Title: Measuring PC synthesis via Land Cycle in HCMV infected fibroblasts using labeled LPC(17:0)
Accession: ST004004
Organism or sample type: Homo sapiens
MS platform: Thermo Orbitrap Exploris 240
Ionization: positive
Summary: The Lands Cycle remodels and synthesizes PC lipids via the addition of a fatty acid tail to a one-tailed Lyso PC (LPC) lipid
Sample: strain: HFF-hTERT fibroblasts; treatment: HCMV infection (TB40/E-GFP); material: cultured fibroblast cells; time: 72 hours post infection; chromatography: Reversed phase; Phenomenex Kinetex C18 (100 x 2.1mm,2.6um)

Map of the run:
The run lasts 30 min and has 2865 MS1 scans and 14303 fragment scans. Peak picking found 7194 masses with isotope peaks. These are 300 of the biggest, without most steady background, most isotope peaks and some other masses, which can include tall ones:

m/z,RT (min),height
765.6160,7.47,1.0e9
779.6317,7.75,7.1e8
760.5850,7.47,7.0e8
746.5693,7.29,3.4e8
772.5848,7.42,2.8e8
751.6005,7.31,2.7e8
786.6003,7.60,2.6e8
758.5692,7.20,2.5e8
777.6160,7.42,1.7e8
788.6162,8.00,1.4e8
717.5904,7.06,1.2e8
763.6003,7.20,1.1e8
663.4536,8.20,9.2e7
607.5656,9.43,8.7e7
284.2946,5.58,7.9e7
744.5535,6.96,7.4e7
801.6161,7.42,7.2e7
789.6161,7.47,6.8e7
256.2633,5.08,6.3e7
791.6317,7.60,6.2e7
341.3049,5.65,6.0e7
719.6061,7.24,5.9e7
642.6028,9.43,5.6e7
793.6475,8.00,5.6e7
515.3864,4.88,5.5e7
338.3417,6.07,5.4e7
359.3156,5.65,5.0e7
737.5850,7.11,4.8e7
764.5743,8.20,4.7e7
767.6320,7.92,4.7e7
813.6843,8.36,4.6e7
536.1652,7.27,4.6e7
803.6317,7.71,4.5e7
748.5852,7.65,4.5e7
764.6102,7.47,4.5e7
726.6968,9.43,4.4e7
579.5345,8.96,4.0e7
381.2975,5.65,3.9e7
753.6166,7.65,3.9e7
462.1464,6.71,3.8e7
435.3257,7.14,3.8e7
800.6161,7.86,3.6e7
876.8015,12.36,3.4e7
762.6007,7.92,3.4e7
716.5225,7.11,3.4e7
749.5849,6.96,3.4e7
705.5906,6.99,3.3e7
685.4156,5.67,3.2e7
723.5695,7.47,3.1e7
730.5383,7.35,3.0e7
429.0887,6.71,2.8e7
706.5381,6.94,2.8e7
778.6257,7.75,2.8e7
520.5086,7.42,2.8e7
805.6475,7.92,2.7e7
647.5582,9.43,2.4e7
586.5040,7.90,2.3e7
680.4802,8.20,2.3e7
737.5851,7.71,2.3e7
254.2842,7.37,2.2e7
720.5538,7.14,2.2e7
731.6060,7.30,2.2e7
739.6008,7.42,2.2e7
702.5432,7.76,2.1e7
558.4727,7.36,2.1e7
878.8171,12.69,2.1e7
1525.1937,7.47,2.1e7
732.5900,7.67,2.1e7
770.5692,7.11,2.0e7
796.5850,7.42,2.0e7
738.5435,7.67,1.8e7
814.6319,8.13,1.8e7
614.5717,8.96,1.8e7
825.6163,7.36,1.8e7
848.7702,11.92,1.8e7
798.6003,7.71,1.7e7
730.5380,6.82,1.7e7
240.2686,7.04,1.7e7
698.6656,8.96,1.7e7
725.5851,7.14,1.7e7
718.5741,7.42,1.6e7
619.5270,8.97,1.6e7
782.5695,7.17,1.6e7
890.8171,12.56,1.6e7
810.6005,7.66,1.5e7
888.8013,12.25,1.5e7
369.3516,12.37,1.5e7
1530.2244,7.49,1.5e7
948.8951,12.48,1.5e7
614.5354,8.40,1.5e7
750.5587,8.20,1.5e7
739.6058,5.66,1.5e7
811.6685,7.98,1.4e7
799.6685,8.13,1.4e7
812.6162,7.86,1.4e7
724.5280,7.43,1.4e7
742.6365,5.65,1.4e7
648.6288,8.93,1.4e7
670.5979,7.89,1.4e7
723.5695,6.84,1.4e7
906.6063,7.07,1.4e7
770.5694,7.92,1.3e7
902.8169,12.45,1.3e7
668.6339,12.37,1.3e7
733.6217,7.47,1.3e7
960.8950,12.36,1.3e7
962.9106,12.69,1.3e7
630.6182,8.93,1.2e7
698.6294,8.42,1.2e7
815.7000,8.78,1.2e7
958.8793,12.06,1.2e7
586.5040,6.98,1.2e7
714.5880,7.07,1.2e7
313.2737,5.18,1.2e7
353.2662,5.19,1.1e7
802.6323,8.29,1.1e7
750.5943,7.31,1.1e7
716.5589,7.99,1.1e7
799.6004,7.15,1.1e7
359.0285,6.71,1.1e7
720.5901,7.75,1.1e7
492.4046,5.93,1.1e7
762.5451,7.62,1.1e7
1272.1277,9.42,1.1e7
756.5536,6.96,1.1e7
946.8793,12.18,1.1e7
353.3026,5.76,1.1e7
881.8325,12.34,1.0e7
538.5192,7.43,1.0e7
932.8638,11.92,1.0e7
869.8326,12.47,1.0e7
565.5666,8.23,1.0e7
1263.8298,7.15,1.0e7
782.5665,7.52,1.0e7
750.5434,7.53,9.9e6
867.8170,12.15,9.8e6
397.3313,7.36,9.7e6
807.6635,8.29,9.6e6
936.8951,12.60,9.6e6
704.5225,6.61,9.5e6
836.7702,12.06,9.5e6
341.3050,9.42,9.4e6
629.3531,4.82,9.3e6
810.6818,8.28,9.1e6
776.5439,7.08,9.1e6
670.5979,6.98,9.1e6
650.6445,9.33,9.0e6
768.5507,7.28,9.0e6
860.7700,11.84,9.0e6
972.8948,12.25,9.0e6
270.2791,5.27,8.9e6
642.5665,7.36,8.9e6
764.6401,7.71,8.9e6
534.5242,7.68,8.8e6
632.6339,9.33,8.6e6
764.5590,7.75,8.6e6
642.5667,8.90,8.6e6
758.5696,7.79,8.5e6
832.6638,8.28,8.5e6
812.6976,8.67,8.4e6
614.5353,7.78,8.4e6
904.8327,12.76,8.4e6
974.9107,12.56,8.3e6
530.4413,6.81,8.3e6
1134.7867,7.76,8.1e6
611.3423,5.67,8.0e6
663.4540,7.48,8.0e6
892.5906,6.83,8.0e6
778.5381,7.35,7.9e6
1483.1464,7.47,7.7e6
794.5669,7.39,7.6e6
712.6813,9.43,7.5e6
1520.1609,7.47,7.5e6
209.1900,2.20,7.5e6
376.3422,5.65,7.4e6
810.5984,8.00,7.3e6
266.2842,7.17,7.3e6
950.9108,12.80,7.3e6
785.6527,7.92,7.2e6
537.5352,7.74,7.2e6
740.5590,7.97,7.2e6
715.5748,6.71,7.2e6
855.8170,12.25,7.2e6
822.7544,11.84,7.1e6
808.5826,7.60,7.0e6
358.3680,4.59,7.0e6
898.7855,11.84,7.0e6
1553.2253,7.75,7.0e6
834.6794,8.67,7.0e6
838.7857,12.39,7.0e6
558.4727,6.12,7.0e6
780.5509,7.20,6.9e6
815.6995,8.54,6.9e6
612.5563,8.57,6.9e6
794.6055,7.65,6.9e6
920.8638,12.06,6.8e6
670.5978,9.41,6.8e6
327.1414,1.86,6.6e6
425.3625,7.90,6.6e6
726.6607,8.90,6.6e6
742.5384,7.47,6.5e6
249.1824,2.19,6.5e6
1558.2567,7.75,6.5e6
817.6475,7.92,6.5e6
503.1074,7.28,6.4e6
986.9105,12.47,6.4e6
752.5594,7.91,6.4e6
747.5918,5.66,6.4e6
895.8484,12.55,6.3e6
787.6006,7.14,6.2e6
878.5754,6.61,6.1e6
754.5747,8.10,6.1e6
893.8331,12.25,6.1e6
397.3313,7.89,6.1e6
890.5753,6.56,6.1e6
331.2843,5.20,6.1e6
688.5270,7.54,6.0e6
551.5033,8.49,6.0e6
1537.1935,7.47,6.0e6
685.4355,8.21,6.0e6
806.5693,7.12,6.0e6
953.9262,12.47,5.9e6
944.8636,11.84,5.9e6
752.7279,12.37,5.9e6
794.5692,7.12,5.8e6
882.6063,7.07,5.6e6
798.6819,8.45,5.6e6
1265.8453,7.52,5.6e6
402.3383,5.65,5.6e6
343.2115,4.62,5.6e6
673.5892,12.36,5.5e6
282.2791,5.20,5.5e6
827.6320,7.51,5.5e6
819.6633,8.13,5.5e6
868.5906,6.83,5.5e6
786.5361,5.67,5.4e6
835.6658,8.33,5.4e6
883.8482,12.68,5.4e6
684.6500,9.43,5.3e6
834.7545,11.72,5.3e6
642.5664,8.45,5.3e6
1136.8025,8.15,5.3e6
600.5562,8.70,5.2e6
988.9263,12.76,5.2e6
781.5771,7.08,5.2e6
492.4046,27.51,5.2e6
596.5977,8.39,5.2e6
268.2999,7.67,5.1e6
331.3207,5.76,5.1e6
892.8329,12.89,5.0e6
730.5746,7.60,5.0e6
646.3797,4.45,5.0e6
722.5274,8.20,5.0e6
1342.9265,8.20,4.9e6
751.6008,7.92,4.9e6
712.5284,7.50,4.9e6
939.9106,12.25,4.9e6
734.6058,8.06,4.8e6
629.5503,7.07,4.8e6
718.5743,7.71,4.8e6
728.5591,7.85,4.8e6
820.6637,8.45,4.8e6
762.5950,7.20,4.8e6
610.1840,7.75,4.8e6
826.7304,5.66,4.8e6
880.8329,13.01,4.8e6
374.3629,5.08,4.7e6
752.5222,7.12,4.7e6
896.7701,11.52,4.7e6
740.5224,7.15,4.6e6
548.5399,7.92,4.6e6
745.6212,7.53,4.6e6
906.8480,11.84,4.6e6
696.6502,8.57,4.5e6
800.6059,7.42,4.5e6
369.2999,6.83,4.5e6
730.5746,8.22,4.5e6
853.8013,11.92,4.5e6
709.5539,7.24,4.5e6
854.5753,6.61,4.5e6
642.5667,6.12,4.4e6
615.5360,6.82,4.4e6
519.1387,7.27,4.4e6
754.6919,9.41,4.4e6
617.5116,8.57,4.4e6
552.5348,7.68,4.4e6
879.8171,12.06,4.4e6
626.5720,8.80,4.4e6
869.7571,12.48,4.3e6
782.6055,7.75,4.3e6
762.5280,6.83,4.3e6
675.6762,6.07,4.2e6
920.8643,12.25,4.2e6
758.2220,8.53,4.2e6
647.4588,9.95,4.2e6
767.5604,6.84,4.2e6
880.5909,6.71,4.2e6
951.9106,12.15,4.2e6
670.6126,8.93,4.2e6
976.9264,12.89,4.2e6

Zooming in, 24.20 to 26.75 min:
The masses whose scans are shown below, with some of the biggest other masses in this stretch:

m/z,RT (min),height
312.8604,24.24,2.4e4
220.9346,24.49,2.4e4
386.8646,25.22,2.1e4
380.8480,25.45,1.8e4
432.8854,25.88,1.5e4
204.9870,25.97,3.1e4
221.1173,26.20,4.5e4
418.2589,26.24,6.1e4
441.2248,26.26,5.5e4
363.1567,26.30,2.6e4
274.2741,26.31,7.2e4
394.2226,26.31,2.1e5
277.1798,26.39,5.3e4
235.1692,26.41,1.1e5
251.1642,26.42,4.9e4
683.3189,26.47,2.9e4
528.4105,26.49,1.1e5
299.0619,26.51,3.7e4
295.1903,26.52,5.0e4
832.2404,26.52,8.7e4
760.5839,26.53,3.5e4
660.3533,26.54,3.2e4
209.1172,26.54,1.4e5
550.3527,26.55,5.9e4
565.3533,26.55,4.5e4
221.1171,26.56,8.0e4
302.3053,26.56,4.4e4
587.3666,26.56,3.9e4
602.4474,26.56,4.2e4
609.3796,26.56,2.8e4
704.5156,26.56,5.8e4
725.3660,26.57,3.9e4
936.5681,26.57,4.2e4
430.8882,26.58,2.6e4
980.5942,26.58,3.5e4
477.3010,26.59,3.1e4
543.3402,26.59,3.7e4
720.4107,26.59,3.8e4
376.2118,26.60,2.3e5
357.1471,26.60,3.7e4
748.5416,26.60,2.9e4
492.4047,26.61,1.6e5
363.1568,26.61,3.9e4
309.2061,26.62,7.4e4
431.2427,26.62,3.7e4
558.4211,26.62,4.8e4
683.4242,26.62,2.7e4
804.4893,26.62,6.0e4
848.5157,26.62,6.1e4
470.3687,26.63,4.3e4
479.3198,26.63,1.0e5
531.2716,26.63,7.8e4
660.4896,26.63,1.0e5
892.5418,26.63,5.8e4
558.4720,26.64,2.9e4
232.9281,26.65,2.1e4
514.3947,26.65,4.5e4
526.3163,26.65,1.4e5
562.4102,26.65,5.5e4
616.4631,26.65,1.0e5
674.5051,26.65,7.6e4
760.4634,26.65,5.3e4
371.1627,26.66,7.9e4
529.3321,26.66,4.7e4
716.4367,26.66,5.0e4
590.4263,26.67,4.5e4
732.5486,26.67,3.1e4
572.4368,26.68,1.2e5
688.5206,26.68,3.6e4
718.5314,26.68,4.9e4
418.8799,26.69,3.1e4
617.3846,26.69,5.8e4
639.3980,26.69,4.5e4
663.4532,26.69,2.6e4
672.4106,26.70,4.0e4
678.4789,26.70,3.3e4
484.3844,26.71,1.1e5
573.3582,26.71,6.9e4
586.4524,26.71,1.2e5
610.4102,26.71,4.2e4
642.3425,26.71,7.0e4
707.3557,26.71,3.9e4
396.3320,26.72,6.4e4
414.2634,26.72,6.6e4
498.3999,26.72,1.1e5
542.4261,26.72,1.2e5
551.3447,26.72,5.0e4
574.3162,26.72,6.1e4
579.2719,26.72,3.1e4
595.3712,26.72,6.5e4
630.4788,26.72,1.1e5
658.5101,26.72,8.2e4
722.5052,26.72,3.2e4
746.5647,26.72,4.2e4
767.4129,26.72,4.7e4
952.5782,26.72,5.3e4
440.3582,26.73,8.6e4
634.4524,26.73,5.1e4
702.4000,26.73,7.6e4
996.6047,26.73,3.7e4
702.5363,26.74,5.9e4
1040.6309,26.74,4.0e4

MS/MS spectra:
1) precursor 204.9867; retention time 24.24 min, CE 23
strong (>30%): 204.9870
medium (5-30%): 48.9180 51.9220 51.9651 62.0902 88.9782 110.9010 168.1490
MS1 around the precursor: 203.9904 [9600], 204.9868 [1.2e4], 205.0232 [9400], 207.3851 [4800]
Reads as inorganic or metal-containing ion. Confidence 0.65.

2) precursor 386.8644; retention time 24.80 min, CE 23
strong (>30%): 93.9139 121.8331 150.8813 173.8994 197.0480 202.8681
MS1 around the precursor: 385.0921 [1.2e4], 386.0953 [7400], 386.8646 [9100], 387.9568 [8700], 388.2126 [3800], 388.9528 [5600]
Reads as inorganic or metal-containing ion. Confidence 0.65.

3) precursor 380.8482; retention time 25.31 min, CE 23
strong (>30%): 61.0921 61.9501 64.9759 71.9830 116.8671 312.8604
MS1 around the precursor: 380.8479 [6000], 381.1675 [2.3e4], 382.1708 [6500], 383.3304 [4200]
Reads as inorganic or metal-containing ion. Confidence 0.65. The spectrum may be mixed.

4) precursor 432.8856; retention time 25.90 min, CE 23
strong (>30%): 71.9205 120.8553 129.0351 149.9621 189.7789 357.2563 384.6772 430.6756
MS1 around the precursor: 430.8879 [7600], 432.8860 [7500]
Reads as inorganic or metal-containing ion. Confidence 0.65.

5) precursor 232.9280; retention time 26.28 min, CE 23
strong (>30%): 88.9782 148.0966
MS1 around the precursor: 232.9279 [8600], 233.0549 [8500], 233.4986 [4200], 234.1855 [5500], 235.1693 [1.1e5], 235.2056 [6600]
Tentative composition C5H3ClNaO5S+. Another ion of the same compound would help confirm this. Confidence 0.67. The spectrum may be mixed.

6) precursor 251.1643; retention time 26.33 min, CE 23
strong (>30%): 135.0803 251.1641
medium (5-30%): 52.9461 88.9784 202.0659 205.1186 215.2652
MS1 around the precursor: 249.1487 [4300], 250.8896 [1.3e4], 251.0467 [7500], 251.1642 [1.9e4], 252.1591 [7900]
Ion formula C15H23O3+; adduct and structure open. A better scan would help confirm this. The spectrum may be mixed.

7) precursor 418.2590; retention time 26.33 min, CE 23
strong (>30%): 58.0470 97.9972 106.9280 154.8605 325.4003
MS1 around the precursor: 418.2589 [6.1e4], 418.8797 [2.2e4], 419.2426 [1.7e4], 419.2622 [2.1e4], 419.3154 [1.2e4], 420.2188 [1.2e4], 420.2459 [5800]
Tentative composition C24H36NO5+. Another ion of the same compound would help confirm this. Some main peaks are unassigned, so the spectrum may be mixed.

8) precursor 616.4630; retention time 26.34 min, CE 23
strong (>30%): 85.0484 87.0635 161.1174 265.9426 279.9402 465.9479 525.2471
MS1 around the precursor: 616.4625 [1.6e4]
Tentative composition C30H66NO11+. A better scan would help confirm this. Some main peaks are unassigned, so the spectrum may be mixed.

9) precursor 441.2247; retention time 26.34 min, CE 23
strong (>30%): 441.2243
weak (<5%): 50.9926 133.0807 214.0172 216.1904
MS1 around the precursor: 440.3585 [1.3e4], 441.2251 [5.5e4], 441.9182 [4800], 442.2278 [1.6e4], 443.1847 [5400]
Tentative composition C24H34NaO6+. Another ion of the same compound would help confirm this.

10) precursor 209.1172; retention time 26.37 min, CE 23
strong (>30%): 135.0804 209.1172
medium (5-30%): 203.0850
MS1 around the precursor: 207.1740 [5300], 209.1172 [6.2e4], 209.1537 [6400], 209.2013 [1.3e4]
C12H17O3+; most likely C12H16O3 as [M+H]+. No structure assigned. Confidence 0.75.
Chance of each structure for C12H16O3 [M+H]+: 1-(4-methoxyphenyl)ethyl propanoate, CCC(=O)OC(C)c1ccc(OC)cc1, p=6%; ethyl 2-(4-methoxyphenyl)propanoate, CCOC(=O)C(C)c1ccc(OC)cc1, p=4%; CCC(=O)OC(COC)c1ccccc1 (in silico), p=3%; other, p=87%

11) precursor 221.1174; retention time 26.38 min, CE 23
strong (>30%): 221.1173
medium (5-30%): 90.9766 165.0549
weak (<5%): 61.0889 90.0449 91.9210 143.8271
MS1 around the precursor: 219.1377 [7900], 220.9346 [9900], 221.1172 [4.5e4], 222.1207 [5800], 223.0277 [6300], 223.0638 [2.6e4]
Mass differences fit C4H8 to 165.0549. Ion formula C13H17O3+; adduct and structure open. A better scan would help confirm this.

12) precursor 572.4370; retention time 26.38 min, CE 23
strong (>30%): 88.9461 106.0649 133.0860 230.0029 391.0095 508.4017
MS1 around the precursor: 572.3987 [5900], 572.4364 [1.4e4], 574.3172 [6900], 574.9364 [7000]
Tentative composition C28H62NO10+. A better scan would help confirm this.

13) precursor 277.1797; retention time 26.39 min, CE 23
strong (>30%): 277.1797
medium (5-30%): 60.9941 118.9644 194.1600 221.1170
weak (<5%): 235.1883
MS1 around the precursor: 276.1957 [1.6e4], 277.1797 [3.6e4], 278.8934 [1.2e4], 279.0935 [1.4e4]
Mass differences fit C4H8 to 221.1170. Tentative composition C17H25O3+. A better scan would help confirm this.

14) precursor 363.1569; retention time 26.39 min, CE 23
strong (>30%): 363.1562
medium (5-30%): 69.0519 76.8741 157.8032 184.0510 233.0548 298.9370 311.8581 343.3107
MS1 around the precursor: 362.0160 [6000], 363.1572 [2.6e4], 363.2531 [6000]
Tentative composition C21H24NaO4+. Another ion of the same compound would help confirm this.

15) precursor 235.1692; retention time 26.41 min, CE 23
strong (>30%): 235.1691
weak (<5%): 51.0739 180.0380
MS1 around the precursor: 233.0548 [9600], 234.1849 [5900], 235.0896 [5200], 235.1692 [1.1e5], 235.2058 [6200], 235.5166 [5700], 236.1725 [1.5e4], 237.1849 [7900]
Ion formula C15H23O2+; adduct and structure open. A better scan would help confirm this.

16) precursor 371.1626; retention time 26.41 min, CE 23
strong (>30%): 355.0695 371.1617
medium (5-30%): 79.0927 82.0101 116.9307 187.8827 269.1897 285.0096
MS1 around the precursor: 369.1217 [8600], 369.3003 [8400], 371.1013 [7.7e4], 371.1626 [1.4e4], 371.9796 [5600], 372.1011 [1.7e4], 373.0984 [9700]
Reads as siloxane background ion. A better scan would help confirm this. Confidence 0.93. The spectrum may be mixed.

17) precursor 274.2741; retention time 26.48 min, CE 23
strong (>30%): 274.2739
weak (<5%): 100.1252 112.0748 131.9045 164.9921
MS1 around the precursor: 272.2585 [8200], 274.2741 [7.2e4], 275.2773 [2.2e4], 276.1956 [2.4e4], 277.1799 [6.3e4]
Tentative composition C16H36NO2+.

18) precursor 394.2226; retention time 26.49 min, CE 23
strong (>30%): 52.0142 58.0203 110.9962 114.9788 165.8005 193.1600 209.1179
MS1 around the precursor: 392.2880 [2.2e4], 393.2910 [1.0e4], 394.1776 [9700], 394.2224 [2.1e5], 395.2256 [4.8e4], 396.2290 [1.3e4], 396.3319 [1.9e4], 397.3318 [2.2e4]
Tentative composition C21H32NO6+. Another ion of the same compound would help confirm this.

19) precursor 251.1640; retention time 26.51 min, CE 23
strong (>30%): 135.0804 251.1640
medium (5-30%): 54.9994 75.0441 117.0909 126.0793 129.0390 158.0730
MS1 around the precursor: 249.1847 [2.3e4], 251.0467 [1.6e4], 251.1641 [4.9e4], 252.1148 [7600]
Fragments: 135.0804 C9H11O+, 117.0909 C6H13O2+, 75.0441 C3H7O2+. Ion formula C15H23O3+; adduct and structure open. Confidence 1.00.

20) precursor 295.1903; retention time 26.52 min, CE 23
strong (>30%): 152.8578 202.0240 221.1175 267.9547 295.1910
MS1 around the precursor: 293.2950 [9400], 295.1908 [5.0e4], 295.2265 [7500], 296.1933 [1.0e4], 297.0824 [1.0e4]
Tentative composition C17H27O4+.

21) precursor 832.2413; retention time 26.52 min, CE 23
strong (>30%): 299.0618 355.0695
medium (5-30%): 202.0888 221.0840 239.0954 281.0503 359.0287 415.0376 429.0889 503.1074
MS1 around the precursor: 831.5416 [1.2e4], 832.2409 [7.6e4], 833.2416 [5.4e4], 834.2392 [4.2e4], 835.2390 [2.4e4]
Reads as siloxane background ion. Confidence 0.95.

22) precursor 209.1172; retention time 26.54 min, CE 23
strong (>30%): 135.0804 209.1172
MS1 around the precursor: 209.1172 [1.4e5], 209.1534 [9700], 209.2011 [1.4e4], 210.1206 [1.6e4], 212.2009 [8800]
C12H17O3+; most likely C12H16O3 as [M+H]+. No structure assigned. Confidence 0.73.

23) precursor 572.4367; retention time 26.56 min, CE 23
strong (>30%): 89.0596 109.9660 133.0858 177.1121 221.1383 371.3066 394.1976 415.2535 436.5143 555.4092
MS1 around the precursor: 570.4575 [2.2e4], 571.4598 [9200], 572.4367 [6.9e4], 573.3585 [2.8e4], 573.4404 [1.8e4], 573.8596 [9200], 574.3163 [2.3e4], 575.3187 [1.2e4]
Mass differences fit NH3 to 555.4092. Fragment formulas: 555.4092 C28H59O10+, 415.2535 C18H39O10+, 221.1383 C10H21O5+, 177.1121 C8H17O4+, 133.0858 C6H13O3+, 89.0596 C4H9O2+. Tentatively CCCCCCCCCCOCCOCCOCCOCCOCCOCCOCCOCCOCCO or a related isomer (C28H58O10, [M+NH4]+). Confidence 0.51.
Chance of each structure for C28H58O10 [M+NH4]+: CCCCCCCCCCOCCOCCOCCOCCOCCOCCOCCOCCOCCO, p=17%; other, p=83%

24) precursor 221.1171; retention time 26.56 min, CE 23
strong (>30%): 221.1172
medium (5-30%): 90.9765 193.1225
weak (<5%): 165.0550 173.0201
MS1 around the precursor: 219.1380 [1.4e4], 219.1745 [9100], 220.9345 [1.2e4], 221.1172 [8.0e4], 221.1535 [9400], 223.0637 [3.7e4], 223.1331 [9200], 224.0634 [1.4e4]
Mass differences fit CO to 193.1225, C4H8 to 165.0550. Peaks explained: 193.1225 C12H17O2+, 165.0550 C9H9O3+. Ion formula C13H17O3+; adduct and structure open. Confidence 0.93.
Chance of each structure for C13H16O3 [M+H]+: 6,6,8-trimethyl-7,8-dihydro-[1,3]dioxolo[4,5-g]chromene, CC1CC(C)(C)Oc2cc3c(cc21)OCO3, p=10%; COC(=O)c1ccc(O)c(CC=C(C)C)c1, p=4%; Cc1c(C=O)c(O)cc2c1CCC(C)(C)O2, p=3%; other, p=83%

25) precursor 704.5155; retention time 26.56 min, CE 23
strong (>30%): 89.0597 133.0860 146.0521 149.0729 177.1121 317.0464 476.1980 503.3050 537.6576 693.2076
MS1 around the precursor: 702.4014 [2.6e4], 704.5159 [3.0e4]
Assigned ions: 503.3050 C22H47O12+, 177.1121 C8H17O4+, 133.0860 C6H13O3+, 89.0597 C4H9O2+. C34H74NO13+; most likely C34H70O13 as [M+NH4]+. No structure assigned.

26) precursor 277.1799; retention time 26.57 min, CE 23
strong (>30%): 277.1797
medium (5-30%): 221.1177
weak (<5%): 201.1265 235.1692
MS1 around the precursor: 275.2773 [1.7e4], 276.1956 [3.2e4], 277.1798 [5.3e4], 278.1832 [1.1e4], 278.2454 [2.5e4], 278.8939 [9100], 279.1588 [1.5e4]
Mass differences fit C2H2O to 235.1692, C4H8 to 221.1177. Peaks explained: 235.1692 C15H23O2+, 221.1177 C13H17O3+, 201.1265 C14H17O+. C17H25O3+; most likely C17H24O3 as [M+H]+. No structure assigned. Confidence 0.72.

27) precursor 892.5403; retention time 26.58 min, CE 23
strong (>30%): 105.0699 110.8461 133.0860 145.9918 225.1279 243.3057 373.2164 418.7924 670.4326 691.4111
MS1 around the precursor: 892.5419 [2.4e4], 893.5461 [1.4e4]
Tentative composition C48H78NO14+. A better scan would help confirm this. Confidence 0.72.

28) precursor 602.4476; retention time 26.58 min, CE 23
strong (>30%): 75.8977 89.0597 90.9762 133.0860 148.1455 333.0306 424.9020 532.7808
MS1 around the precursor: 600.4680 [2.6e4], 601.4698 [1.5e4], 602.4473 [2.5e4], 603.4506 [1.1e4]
Assigned ions: 133.0860 C6H13O3+, 89.0597 C4H9O2+. Tentative composition C29H64NO11+. Some main peaks are unassigned, so the spectrum may be mixed.

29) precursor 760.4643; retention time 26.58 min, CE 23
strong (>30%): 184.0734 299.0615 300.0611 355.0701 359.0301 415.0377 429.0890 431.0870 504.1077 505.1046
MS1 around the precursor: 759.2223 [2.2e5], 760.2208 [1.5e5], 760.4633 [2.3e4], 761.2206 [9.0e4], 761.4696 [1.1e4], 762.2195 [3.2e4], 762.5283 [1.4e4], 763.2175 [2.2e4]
No annotation. The spectrum may be mixed.

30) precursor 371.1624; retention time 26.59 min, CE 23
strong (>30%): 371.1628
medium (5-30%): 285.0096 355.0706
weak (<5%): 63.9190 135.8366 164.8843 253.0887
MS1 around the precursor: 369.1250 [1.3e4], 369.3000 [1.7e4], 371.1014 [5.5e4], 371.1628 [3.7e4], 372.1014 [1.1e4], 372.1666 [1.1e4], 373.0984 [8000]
Reads as siloxane background ion. A better scan would help confirm this. Confidence 0.93. The spectrum may be mixed.

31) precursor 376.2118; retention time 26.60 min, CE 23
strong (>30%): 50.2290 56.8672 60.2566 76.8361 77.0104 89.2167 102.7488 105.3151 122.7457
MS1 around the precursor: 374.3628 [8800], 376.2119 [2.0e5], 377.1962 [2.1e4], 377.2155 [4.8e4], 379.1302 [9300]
Tentative composition C21H30NO5+. Another ion of the same compound would help confirm this. Some main peaks are unassigned, so the spectrum may be mixed.

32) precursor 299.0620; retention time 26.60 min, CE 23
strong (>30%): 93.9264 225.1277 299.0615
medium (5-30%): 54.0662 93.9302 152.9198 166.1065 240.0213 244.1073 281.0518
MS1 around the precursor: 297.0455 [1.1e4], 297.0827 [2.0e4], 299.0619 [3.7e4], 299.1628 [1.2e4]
Mass differences fit H2O to 281.0518. Tentative composition C20H12OP+. Possibly formed in the source. Some main peaks are unassigned, so the spectrum may be mixed.

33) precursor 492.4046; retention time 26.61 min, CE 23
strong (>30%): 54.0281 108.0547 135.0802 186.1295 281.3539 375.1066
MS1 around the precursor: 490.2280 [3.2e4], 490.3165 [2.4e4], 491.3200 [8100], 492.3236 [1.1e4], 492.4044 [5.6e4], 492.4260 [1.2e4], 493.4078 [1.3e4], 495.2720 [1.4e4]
Tentative composition C30H54NO4+. A better scan would help confirm this. Some main peaks are unassigned, so the spectrum may be mixed.

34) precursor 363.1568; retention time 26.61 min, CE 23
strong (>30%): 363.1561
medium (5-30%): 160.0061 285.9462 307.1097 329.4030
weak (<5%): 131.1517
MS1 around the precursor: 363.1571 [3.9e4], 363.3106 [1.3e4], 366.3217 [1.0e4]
Tentative composition C21H24NaO4+. Another ion of the same compound would help confirm this.

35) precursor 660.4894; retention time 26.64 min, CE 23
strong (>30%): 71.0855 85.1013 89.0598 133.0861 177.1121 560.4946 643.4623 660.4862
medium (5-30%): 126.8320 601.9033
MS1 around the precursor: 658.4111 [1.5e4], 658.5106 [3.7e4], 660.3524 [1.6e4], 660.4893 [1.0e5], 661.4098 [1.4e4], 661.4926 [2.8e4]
Mass differences fit NH3 to 643.4623. Assigned product ions: 643.4623 C32H67O12+, 133.0861 C6H13O3+, 89.0598 C4H9O2+. Tentatively CCCCCCCCCCOCCOCCOCCOCCOCCOCCOCCOCCOCCOCCOCCO or a related isomer (C32H66O12, [M+NH4]+). Confidence 0.52.
Chance of each structure for C32H66O12 [M+NH4]+: CCCCCCCCCCOCCOCCOCCOCCOCCOCCOCCOCCOCCOCCOCCO, p=44%; other, p=56%

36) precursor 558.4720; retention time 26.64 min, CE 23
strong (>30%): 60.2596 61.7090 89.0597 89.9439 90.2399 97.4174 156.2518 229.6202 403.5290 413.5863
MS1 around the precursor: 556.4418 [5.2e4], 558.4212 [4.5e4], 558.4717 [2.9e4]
Tentative composition C32H64NO6+. A better scan would help confirm this. Some main peaks are unassigned, so the spectrum may be mixed. The spectrum may be mixed.

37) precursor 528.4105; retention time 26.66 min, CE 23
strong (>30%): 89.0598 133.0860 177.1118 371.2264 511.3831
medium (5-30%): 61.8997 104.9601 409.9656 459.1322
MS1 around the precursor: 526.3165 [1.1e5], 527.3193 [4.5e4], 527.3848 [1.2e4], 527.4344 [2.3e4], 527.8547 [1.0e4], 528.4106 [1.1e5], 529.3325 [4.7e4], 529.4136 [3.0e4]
Mass differences fit NH3 to 511.3831. Fragments: 133.0860 C6H13O3+, 89.0598 C4H9O2+. Tentatively CCCCCCCCCCOCCOCCOCCOCCOCCOCCOCCOCCO or a related isomer (C26H54O9, [M+NH4]+). Confidence 0.52. Class: Organooxygen compounds.
Chance of each structure for C26H54O9 [M+NH4]+: CCCCCCCCCCOCCOCCOCCOCCOCCOCCOCCOCCO, p=34%; CC(C)CCCCCCCOCCOCCOCCOCCOCCOCCOCCOCCO, p=4%; other, p=62%

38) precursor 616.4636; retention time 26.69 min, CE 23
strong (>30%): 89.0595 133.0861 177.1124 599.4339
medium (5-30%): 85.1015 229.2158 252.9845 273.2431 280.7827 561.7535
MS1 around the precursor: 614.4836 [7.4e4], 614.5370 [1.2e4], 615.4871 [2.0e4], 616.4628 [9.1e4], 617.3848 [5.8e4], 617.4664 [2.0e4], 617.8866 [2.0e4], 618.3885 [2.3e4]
Fragments: 273.2431 C16H33O3+, 229.2158 C14H29O2+, 177.1124 C8H17O4+, 133.0861 C6H13O3+, 89.0595 C4H9O2+, 85.1015 C6H13+. C30H66NO11+; most likely C30H62O11 as [M+NH4]+. No structure assigned. Confidence 0.94.
Chance of each structure for C30H62O11 [M+NH4]+: CCCCCCCCCCOCCOCCOCCOCCOCCOCCOCCOCCOCCOCCO, p=51%; other, p=49%

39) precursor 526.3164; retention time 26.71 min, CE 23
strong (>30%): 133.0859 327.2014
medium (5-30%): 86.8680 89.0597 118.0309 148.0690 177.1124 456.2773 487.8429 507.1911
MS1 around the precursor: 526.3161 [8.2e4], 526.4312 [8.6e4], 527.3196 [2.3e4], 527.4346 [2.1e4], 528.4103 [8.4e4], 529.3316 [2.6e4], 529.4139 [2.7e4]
Unassigned. The spectrum may be mixed.

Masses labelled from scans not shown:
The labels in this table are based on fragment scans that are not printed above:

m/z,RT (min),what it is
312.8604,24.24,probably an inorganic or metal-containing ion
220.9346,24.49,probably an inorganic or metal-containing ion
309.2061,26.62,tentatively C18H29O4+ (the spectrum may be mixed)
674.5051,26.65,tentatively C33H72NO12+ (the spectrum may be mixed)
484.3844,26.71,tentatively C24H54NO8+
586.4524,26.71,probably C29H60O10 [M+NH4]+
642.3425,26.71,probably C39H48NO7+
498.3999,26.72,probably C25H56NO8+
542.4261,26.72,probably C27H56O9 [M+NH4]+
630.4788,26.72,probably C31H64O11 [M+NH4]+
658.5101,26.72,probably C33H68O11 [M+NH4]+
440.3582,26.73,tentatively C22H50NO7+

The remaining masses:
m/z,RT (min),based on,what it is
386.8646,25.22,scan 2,probably an inorganic or metal-containing ion
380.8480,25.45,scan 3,probably an inorganic or metal-containing ion
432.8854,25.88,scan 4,probably an inorganic or metal-containing ion
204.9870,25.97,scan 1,probably an inorganic or metal-containing ion
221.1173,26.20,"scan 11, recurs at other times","probably C13H17O3+ (perhaps background, or a peak's tail)"
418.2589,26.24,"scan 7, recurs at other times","tentatively C24H36NO5+ (the spectrum may be mixed) (perhaps background, or a peak's tail)"
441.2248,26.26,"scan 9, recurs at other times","tentatively C24H34NaO6+ (perhaps background, or a peak's tail)"
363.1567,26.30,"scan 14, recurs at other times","tentatively C21H24NaO4+ (perhaps background, or a peak's tail)"
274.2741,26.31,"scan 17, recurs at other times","tentatively C16H36NO2+ (perhaps background, or a peak's tail)"
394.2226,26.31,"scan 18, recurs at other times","tentatively C21H32NO6+ (perhaps background, or a peak's tail)"
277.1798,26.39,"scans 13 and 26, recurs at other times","probably C17H24O3 [M+H]+ (perhaps background, or a peak's tail)"
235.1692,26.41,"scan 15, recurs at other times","probably C15H23O2+ (perhaps background, or a peak's tail)"
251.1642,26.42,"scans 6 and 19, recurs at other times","probably C15H23O3+ (the spectrum may be mixed) (perhaps background, or a peak's tail)"
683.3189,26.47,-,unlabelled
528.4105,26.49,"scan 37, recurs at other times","tentatively CCCCCCCCCCOCCOCCOCCOCCOCCOCCOCCOCCO or an isomer, C26H54O9 [M+NH4]+, usually a lab contaminant (perhaps background, or a peak's tail)"
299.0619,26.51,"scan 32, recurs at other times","tentatively C20H12OP+ (the spectrum may be mixed) (perhaps background, or a peak's tail)"
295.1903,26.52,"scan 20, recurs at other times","tentatively C17H27O4+ (perhaps background, or a peak's tail)"
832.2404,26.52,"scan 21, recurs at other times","probably a siloxane background ion (perhaps background, or a peak's tail)"
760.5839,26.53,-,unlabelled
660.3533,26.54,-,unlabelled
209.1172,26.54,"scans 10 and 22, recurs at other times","probably C12H16O3 [M+H]+ (perhaps background, or a peak's tail)"
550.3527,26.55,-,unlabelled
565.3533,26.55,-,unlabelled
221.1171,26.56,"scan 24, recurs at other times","C13H17O3+ (perhaps background, or a peak's tail)"
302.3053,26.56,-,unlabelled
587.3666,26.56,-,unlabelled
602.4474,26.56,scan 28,tentatively C29H64NO11+ (the spectrum may be mixed)
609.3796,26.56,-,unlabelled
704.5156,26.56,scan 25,probably C34H70O13 [M+NH4]+
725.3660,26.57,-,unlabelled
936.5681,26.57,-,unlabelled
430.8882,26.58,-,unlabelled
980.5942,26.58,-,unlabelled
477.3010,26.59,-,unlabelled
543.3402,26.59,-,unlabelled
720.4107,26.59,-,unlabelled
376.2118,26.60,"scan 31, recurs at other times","tentatively C21H30NO5+ (the spectrum may be mixed) (perhaps background, or a peak's tail)"
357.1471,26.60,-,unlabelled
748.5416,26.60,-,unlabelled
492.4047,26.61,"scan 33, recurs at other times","tentatively C30H54NO4+ (the spectrum may be mixed) (perhaps background, or a peak's tail)"
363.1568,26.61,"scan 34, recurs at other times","tentatively C21H24NaO4+ (perhaps background, or a peak's tail)"
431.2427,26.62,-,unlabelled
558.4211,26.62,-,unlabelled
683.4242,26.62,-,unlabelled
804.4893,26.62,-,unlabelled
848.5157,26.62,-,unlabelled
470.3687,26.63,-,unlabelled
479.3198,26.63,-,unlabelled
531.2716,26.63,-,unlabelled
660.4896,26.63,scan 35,"tentatively CCCCCCCCCCOCCOCCOCCOCCOCCOCCOCCOCCOCCOCCOCCO or an isomer, C32H66O12 [M+NH4]+, usually a lab contaminant"
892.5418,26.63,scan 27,tentatively C48H78NO14+
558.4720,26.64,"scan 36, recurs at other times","tentatively C32H64NO6+ (the spectrum may be mixed) (perhaps background, or a peak's tail)"
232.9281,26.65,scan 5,tentatively C5H3ClNaO5S+ (the spectrum may be mixed)
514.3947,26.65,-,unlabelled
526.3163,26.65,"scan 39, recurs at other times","unlabelled (perhaps background, or a peak's tail)"
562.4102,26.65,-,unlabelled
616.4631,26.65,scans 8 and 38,probably C30H62O11 [M+NH4]+
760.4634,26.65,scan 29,unlabelled
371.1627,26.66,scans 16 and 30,probably a siloxane background ion
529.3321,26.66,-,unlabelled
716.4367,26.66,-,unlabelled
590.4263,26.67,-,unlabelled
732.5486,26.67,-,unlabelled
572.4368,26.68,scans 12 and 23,"tentatively CCCCCCCCCCOCCOCCOCCOCCOCCOCCOCCOCCOCCO or an isomer, C28H58O10 [M+NH4]+, usually a lab contaminant"
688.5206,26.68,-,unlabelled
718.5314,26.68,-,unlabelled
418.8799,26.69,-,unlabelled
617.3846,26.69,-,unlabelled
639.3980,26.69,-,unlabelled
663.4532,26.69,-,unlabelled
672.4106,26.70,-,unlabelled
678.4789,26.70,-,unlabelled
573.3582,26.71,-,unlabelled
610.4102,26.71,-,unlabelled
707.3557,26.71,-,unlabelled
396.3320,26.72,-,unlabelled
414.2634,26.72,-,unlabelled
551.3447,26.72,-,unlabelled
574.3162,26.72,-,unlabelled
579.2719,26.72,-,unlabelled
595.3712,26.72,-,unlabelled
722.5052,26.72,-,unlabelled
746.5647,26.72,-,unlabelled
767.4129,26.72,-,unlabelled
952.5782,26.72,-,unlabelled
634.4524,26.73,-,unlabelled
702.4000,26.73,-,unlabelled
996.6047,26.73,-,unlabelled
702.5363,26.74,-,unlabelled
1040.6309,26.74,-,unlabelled